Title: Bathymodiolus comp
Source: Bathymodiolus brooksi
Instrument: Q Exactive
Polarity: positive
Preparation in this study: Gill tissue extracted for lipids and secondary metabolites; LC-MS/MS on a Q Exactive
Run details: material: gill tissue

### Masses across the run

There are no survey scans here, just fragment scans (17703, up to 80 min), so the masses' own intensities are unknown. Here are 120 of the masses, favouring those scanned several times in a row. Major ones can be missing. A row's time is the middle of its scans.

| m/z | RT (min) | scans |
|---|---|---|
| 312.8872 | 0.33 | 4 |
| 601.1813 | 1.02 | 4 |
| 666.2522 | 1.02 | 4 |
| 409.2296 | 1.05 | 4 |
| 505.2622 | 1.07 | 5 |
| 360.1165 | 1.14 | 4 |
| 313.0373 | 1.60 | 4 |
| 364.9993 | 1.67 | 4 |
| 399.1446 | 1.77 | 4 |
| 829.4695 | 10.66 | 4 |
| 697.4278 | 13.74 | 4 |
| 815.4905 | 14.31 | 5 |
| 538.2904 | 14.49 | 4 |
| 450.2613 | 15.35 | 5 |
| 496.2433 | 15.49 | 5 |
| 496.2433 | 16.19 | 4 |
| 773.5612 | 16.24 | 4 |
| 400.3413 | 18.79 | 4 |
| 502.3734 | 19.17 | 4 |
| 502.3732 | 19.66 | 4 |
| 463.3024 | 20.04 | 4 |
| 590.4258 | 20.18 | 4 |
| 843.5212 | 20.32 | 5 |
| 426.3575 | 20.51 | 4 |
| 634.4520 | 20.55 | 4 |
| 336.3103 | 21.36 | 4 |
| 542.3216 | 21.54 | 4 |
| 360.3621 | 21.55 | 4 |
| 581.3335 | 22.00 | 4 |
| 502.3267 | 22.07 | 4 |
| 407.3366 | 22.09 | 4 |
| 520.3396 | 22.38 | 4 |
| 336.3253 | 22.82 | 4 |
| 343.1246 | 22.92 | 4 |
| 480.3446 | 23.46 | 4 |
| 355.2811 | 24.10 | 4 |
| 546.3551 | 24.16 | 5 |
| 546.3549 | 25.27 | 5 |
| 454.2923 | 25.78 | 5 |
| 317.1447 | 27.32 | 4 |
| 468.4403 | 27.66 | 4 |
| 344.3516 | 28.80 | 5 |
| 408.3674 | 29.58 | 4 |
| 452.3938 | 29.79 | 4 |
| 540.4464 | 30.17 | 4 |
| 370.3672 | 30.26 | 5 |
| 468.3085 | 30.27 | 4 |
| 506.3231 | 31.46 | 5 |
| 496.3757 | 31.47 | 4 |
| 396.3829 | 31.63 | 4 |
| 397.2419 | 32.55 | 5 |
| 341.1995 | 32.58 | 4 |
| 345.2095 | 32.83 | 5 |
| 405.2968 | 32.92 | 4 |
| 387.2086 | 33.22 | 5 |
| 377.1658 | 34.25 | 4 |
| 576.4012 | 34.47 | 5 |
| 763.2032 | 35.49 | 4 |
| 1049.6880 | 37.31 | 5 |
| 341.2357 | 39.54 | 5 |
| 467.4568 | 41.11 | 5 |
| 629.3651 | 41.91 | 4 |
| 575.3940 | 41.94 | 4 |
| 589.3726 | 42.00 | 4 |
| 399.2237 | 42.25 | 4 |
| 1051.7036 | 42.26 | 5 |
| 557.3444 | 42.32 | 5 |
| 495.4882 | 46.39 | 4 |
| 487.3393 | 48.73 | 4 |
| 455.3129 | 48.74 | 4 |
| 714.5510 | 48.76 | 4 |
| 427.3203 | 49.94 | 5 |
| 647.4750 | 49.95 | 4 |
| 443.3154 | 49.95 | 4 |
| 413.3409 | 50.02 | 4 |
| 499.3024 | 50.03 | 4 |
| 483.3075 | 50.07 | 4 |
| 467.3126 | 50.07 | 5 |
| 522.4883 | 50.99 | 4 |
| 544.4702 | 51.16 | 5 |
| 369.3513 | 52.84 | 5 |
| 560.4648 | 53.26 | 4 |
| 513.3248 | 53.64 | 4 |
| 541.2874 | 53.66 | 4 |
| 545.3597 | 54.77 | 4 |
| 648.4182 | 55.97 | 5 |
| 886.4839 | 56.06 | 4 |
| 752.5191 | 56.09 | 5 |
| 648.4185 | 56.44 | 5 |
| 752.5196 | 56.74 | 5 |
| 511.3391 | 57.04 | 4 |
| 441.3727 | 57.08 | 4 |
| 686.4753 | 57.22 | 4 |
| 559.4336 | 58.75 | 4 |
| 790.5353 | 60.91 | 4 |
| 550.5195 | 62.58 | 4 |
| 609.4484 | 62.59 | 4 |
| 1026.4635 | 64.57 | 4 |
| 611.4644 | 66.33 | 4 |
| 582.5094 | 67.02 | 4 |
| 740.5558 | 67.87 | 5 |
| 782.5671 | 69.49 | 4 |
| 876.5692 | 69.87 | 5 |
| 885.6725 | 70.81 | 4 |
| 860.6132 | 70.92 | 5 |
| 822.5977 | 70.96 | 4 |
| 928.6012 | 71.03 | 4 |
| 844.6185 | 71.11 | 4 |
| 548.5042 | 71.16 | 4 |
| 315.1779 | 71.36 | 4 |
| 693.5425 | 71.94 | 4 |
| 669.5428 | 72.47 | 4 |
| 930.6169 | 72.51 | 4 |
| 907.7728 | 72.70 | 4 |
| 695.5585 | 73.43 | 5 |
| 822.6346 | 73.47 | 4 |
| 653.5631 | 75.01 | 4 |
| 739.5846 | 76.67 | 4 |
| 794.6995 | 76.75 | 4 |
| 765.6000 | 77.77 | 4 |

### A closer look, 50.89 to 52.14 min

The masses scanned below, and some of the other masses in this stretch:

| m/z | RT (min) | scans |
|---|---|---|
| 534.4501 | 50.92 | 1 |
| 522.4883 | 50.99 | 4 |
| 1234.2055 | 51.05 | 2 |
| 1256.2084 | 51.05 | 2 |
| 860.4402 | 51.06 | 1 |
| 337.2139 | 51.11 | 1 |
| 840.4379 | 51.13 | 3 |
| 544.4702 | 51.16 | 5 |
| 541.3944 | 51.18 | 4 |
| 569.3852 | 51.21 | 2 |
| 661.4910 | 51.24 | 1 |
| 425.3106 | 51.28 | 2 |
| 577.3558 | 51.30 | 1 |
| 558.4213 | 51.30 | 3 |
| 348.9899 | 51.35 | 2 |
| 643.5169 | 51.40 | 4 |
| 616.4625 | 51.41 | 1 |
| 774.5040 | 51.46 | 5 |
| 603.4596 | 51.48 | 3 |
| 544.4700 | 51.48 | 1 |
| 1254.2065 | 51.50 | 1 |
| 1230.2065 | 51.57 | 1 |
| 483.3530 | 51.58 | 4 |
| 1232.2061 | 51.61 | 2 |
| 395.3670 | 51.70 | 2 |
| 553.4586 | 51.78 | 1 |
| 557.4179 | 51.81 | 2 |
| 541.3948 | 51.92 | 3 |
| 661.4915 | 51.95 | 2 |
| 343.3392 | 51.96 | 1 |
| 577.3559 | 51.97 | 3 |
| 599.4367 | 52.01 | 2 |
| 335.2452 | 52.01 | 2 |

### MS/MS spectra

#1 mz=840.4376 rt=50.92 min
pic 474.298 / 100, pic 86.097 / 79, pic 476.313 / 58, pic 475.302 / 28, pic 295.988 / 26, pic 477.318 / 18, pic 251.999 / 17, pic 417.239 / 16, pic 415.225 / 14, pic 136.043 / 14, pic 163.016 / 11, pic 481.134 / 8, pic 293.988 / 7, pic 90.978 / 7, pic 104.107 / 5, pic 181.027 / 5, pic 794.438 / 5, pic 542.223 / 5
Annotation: Fragments with one fitting formula: 104.107 C5H14NO+, 86.097 C5H12N+.

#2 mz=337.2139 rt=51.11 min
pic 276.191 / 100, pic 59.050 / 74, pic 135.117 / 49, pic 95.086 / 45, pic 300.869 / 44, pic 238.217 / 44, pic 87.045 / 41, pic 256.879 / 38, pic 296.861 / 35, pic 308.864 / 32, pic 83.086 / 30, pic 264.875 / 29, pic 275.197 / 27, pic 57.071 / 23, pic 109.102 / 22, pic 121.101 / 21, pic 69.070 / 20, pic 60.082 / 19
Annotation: Fragments with one fitting formula: 135.117 C10H15+, 109.102 C8H13+, 95.086 C7H11+, 87.045 C4H7O2+, 83.086 C6H11+.

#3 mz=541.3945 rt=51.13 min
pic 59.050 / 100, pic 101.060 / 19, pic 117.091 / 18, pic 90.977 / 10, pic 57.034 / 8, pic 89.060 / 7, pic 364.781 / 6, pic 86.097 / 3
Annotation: Assigned product ions: 117.091 C6H13O2+, 101.060 C5H9O2+, 59.050 C3H7O+. [M+H]+ of C27H56O10; best candidate, uncertain: PPG (9), CC(O)COC(C)COC(C)COC(C)COC(C)COC(C)COC(C)COC(C)COC(C)CO. Likely class: Organooxygen compounds.
Possible structures for C27H56O10 [M+H]+ (probability): 62% PPG (9), CC(O)COC(C)COC(C)COC(C)COC(C)COC(C)COC(C)COC(C)COC(C)CO; 38% something else

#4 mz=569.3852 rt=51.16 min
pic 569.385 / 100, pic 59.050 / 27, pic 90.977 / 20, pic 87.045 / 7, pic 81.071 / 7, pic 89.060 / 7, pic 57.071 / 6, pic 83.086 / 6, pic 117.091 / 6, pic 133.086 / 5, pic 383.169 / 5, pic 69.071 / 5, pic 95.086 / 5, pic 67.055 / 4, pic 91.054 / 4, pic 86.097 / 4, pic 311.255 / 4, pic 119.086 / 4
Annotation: Fragments with one fitting formula: 117.091 C6H13O2+, 89.060 C4H9O2+, 87.045 C4H7O2+, 83.086 C6H11+, 81.071 C6H9+. Possible markers: 89.060 (polyethylene glycol unit).

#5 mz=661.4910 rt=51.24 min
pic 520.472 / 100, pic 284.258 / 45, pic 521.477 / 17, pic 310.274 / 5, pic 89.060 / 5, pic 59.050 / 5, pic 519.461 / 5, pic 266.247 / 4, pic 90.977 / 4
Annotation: Losses from the precursor: C2H8NO4P to 520.472. Assigned product ions: 520.472 C33H62NO3+, 310.274 C19H36NO2+. C35H70N2O7P+; most likely C35H69N2O7P as [M+H]+. No structure assigned.

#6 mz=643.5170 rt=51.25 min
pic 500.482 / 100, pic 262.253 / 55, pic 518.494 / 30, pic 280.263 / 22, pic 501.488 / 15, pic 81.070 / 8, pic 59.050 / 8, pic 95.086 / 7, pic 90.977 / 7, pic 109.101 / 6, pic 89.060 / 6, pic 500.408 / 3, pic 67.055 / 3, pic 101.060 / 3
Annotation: Peaks explained: 518.494 C34H64NO2+, 500.482 C34H62NO+, 81.070 C6H9+, 59.050 C3H7O+. Tentatively CCCCCCCCCC=CCCC=CC(O)C(COP(=O)(O)CCN)NC(=O)CCCCCCCCCCCCCCC or a related isomer (C36H71N2O5P, [M+H]+). Likely class: Sphingolipids.
Possible structures for C36H71N2O5P [M+H]+ (probability): 38% CCCCCCCCCC=CCCC=CC(O)C(COP(=O)(O)CCN)NC(=O)CCCCCCCCCCCCCCC; 62% something else

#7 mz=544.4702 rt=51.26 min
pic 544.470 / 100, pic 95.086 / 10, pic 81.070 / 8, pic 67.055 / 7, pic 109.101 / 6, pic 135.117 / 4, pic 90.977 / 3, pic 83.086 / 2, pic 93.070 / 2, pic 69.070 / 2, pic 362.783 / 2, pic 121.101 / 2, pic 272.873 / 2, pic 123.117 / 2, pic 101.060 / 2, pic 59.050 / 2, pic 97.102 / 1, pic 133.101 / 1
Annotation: Assigned ions: 135.117 C10H15+, 109.101 C8H13+, 95.086 C7H11+, 83.086 C6H11+, 81.070 C6H9+, 67.055 C5H7+. A weak lead: Cer 33:2;O2, C33H63NO3, [M+Na]+.

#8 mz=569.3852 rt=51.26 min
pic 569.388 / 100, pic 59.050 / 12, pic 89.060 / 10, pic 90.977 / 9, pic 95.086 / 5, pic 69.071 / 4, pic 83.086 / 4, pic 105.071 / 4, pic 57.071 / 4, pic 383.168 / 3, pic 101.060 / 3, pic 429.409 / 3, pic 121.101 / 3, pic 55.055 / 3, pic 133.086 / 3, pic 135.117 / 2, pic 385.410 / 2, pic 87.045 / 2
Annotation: Fragments with one fitting formula: 95.086 C7H11+, 89.060 C4H9O2+, 83.086 C6H11+, 69.071 C5H9+, 59.050 C3H7O+. Possible markers: 89.060 (polyethylene glycol unit).

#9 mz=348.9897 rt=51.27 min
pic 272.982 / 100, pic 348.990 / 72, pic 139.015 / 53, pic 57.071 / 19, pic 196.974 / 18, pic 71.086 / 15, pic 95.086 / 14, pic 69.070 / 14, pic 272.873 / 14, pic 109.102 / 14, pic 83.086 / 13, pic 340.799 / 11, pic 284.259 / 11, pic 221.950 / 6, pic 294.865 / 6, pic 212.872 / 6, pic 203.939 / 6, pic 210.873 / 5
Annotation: Peaks explained: 272.982 C6H13Cl2NaO4P+, 57.071 C4H9+. Likely Tris(1-chloro-2-propyl)phosphate, CC(CCl)OP(=O)(OC(C)CCl)OC(C)CCl or a close isomer (C9H18Cl3O4P, [M+Na]+). Likely class: Organic phosphoric acids and derivatives.
Possible structures for C9H18Cl3O4P [M+Na]+ (probability): 30% Tris(1-chloro-2-propyl)phosphate, CC(CCl)OP(=O)(OC(C)CCl)OC(C)CCl; 5% Tris(3-chloropropyl) phosphate, O=P(OCCCCl)(OCCCCl)OCCCCl; 4% bis(1-chloropropan-2-yl) 2-chloropropyl phosphate, CC(Cl)COP(=O)(OC(C)CCl)OC(C)CCl; 3% Tris(2-chloropropyl) phosphate, CC(Cl)COP(=O)(OCC(C)Cl)OCC(C)Cl; 58% something else

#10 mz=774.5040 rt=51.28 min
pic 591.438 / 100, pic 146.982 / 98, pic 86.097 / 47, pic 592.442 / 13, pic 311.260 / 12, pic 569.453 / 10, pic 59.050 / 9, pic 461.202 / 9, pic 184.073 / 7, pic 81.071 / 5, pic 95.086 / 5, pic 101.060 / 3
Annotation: Assigned product ions: 146.982 C2H5NaO4P+, 86.097 C5H12N+. C42H74NNaO8P+; most likely C42H74NO8P as [M+Na]+. No structure assigned. Likely class: Glycerophospholipids.

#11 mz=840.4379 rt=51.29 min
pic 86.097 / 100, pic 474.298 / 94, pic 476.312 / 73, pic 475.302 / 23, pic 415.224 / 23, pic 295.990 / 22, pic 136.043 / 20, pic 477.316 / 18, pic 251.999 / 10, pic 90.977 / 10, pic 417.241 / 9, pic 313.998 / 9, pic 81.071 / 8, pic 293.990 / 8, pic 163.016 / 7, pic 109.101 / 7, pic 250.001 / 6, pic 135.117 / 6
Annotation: Fragments with one fitting formula: 135.117 C10H15+, 109.101 C8H13+, 86.097 C5H12N+, 81.071 C6H9+. Possible markers: 86.097 (leucine or isoleucine immonium).

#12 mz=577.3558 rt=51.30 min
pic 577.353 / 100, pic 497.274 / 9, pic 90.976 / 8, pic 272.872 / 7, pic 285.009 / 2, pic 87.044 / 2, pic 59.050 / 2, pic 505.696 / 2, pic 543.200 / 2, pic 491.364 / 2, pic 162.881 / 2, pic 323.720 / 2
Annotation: Fragments with one fitting formula: 87.044 C4H7O2+, 59.050 C3H7O+.

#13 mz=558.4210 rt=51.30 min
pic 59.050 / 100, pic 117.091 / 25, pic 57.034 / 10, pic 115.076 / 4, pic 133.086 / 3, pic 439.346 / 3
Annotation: Assigned ions: 117.091 C6H13O2+, 59.050 C3H7O+, 57.034 C3H5O+. [M+NH4]+ of C27H56O10; best candidate, uncertain: PPG (9), CC(O)COC(C)COC(C)COC(C)COC(C)COC(C)COC(C)COC(C)COC(C)CO. Likely class: Organooxygen compounds.
Possible structures for C27H56O10 [M+NH4]+ (probability): 58% PPG (9), CC(O)COC(C)COC(C)COC(C)COC(C)COC(C)COC(C)COC(C)COC(C)CO; 42% something else

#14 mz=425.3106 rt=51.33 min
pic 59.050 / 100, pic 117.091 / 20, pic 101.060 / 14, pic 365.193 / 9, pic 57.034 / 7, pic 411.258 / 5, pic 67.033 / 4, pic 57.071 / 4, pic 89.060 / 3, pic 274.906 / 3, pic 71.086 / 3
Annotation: Fragment formulas: 117.091 C6H13O2+, 59.050 C3H7O+. [M+H]+ of C21H44O8: PPG (7), CC(O)COC(C)COC(C)COC(C)COC(C)COC(C)COC(C)CO, or an isomer much like it. Likely class: Organooxygen compounds.
Possible structures for C21H44O8 [M+H]+ (probability): 48% PPG (7), CC(O)COC(C)COC(C)COC(C)COC(C)COC(C)COC(C)CO; 52% something else

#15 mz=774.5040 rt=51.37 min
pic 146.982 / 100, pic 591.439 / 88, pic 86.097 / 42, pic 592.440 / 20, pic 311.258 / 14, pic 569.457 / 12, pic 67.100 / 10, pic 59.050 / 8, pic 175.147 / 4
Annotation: Assigned ions: 311.258 C19H35O3+, 146.982 C2H5NaO4P+, 86.097 C5H12N+. C42H74NNaO8P+; most likely C42H74NO8P as [M+Na]+. No structure assigned. Likely class: Glycerophospholipids.

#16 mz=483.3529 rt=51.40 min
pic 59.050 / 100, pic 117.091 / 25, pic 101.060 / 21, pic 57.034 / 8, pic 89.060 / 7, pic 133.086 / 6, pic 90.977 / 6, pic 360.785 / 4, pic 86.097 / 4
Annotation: Assigned product ions: 117.091 C6H13O2+, 101.060 C5H9O2+, 59.050 C3H7O+. [M+H]+ of C24H50O9: PPG (8), CC(O)COC(C)COC(C)COC(C)COC(C)COC(C)COC(C)COC(C)CO, or an isomer much like it. Likely class: Organooxygen compounds.
Possible structures for C24H50O9 [M+H]+ (probability): 43% PPG (8), CC(O)COC(C)COC(C)COC(C)COC(C)COC(C)COC(C)COC(C)CO; 57% something else

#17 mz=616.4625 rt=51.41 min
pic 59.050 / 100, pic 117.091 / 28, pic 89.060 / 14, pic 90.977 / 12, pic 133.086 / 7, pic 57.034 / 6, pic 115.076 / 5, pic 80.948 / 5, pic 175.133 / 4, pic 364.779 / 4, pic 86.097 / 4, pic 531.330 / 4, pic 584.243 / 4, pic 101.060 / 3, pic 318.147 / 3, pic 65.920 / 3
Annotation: Assigned product ions: 133.086 C6H13O3+, 117.091 C6H13O2+, 89.060 C4H9O2+, 59.050 C3H7O+. [M+NH4]+ of C30H62O11: PPG (10), CC(O)COC(C)COC(C)COC(C)COC(C)COC(C)COC(C)COC(C)COC(C)COC(C)CO, or an isomer much like it. Likely class: Organooxygen compounds.
Possible structures for C30H62O11 [M+NH4]+ (probability): 29% PPG (10), CC(O)COC(C)COC(C)COC(C)COC(C)COC(C)COC(C)COC(C)COC(C)COC(C)CO; 71% something else

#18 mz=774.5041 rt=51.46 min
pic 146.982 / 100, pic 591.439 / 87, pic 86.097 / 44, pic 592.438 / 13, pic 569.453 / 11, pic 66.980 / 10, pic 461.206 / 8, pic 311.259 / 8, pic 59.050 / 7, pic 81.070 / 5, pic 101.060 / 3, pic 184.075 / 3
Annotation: Assigned product ions: 461.206 C23H35NaO6P+, 311.259 C19H35O3+, 146.982 C2H5NaO4P+, 86.097 C5H12N+, 81.070 C6H9+, 59.050 C3H7O+. C42H74NNaO8P+; most likely C42H74NO8P as [M+Na]+. No structure assigned. Likely class: Glycerophospholipids.

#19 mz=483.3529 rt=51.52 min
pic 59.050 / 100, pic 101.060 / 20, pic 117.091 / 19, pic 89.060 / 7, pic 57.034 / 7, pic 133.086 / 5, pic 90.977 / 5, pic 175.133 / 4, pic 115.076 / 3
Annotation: [M+H]+ of C24H50O9: PPG (8), CC(O)COC(C)COC(C)COC(C)COC(C)COC(C)COC(C)COC(C)CO, or an isomer much like it. Likely class: Organooxygen compounds.
Possible structures for C24H50O9 [M+H]+ (probability): 44% PPG (8), CC(O)COC(C)COC(C)COC(C)COC(C)COC(C)COC(C)COC(C)CO; 56% something else

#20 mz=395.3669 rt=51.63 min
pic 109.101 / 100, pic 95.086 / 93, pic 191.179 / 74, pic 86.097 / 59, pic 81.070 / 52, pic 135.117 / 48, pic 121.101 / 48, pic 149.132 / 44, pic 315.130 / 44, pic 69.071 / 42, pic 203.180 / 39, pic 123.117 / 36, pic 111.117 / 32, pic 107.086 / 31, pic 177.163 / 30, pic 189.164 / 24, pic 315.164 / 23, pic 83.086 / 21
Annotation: Fragments with one fitting formula: 135.117 C10H15+, 109.101 C8H13+, 95.086 C7H11+, 86.097 C5H12N+, 81.070 C6H9+.

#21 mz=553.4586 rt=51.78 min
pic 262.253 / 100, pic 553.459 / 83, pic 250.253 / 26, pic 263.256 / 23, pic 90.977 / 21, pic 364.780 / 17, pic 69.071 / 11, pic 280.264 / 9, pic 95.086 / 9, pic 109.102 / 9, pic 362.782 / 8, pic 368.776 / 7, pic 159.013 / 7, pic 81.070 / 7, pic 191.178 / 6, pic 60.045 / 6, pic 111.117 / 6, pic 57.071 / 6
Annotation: Fragments with one fitting formula: 111.117 C8H15+, 109.102 C8H13+, 95.086 C7H11+, 81.070 C6H9+, 69.071 C5H9+. Candidate ion formulas, none certain: C32H61N2O5+ 0.13.

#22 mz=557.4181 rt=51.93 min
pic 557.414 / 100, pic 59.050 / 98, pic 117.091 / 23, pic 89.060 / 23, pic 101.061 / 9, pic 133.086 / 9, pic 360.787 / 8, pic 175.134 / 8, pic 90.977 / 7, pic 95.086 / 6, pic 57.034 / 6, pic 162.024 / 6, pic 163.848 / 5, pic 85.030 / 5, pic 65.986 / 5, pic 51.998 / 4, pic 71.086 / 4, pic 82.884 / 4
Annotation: Fragments with one fitting formula: 133.086 C6H13O3+, 117.091 C6H13O2+, 95.086 C7H11+, 89.060 C4H9O2+, 57.034 C3H5O+. Possible markers: 89.060 (polyethylene glycol unit).

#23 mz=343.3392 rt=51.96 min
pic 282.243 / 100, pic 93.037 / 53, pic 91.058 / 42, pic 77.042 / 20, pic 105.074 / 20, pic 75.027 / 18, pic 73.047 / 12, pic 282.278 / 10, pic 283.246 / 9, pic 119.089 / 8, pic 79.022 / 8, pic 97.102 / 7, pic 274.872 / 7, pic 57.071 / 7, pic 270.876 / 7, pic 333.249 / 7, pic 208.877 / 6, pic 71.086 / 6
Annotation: Fragments with one fitting formula: 97.102 C7H13+, 71.086 C5H11+.

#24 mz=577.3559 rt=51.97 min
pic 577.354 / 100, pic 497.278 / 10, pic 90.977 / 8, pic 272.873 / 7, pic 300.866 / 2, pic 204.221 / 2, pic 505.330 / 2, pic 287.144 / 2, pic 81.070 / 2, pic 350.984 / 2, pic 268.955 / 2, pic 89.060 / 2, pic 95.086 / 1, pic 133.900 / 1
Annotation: Fragments with one fitting formula: 95.086 C7H11+, 89.060 C4H9O2+, 81.070 C6H9+. Possible markers: 89.060 (polyethylene glycol unit).

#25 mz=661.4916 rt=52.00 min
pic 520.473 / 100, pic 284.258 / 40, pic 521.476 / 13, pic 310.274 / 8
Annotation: Losses from the precursor: C2H8NO4P to 520.473. Fragment formulas: 520.473 C33H62NO3+, 310.274 C19H36NO2+, 284.258 C17H34NO2+. C35H70N2O7P+; most likely C35H69N2O7P as [M+H]+. No structure assigned.

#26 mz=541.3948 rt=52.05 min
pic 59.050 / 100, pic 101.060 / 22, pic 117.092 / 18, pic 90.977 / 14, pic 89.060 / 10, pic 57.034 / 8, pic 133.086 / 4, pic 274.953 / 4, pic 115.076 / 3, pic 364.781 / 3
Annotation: Peaks explained: 117.092 C6H13O2+, 101.060 C5H9O2+, 59.050 C3H7O+. [M+H]+ of C27H56O10; best candidate, uncertain: PPG (9), CC(O)COC(C)COC(C)COC(C)COC(C)COC(C)COC(C)COC(C)COC(C)CO. Likely class: Organooxygen compounds.
Possible structures for C27H56O10 [M+H]+ (probability): 63% PPG (9), CC(O)COC(C)COC(C)COC(C)COC(C)COC(C)COC(C)COC(C)COC(C)CO; 37% something else

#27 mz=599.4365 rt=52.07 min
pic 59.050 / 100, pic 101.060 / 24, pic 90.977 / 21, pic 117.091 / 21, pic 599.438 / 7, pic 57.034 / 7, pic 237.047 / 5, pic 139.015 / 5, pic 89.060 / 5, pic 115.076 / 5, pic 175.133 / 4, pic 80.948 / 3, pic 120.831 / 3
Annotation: Fragments: 117.091 C6H13O2+, 101.060 C5H9O2+, 59.050 C3H7O+, 57.034 C3H5O+. Tentatively CC(O)COC(C)COC(C)COC(C)COC(C)COCC(C)OCC(C)OCC(C)OCC(C)OCC(C)O or a related isomer (C30H62O11, [M+H]+).

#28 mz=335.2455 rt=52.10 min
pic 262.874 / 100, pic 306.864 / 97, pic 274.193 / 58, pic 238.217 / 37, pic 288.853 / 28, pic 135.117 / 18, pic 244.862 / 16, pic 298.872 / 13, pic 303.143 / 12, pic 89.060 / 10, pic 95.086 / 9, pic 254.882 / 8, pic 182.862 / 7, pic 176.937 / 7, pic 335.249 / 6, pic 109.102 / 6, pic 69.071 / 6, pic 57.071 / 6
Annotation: Fragments with one fitting formula: 135.117 C10H15+, 109.102 C8H13+, 95.086 C7H11+, 89.060 C4H9O2+.

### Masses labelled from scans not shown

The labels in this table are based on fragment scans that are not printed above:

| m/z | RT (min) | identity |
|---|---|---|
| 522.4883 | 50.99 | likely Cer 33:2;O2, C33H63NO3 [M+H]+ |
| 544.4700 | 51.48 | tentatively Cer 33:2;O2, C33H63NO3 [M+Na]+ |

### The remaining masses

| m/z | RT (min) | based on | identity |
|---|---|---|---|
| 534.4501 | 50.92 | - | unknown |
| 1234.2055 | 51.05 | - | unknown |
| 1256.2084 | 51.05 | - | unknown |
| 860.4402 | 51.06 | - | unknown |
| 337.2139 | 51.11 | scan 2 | unknown |
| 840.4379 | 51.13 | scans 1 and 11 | unknown |
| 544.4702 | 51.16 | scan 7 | tentatively Cer 33:2;O2, C33H63NO3 [M+Na]+ |
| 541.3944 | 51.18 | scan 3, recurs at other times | tentatively PPG (9), C27H56O10 [M+H]+, usually a lab contaminant (perhaps background, or a peak's tail) |
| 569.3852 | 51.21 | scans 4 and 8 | unknown |
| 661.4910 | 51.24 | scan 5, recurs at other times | probably C35H69N2O7P [M+H]+ (perhaps background, or a peak's tail) |
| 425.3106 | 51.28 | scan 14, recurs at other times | PPG (7) or an isomer, C21H44O8 [M+H]+, usually a lab contaminant (perhaps background, or a peak's tail) |
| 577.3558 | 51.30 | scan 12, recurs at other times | unknown (perhaps background, or a peak's tail) |
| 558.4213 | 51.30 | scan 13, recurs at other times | tentatively PPG (9), C27H56O10 [M+NH4]+, usually a lab contaminant (perhaps background, or a peak's tail) |
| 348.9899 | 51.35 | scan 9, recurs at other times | likely Tris(1-chloro-2-propyl)phosphate or an isomer, C9H18Cl3O4P [M+Na]+, usually a lab contaminant (perhaps background, or a peak's tail) |
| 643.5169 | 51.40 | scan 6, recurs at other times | tentatively CCCCCCCCCC=CCCC=CC(O)C(COP(=O)(O)CCN)NC(=O)CCCCCCCCCCCCCCC or an isomer, C36H71N2O5P [M+H]+ (perhaps background, or a peak's tail) |
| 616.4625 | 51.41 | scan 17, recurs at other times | PPG (10) or an isomer, C30H62O11 [M+NH4]+, usually a lab contaminant (perhaps background, or a peak's tail) |
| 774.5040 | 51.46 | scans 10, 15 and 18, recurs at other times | probably C42H74NO8P [M+Na]+ (perhaps background, or a peak's tail) |
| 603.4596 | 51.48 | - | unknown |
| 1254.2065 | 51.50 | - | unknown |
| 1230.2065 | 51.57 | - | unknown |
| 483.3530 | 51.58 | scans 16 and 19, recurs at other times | PPG (8) or an isomer, C24H50O9 [M+H]+, usually a lab contaminant (perhaps background, or a peak's tail) |
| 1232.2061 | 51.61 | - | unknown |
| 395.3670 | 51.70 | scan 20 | unknown |
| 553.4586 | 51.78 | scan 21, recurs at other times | unknown (perhaps background, or a peak's tail) |
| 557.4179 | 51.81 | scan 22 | unknown |
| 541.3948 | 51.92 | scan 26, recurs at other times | tentatively PPG (9), C27H56O10 [M+H]+, usually a lab contaminant (perhaps background, or a peak's tail) |
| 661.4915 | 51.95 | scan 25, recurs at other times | probably C35H69N2O7P [M+H]+ (perhaps background, or a peak's tail) |
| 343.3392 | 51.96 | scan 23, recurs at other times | unknown (perhaps background, or a peak's tail) |
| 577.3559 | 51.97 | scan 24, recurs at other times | unknown (perhaps background, or a peak's tail) |
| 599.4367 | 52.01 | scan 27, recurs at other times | tentatively CC(O)COC(C)COC(C)COC(C)COC(C)COCC(C)OCC(C)OCC(C)OCC(C)OCC(C)O or an isomer, C30H62O11 [M+H]+, usually a lab contaminant (perhaps background, or a peak's tail) |
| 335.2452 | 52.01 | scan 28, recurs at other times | unknown (perhaps background, or a peak's tail) |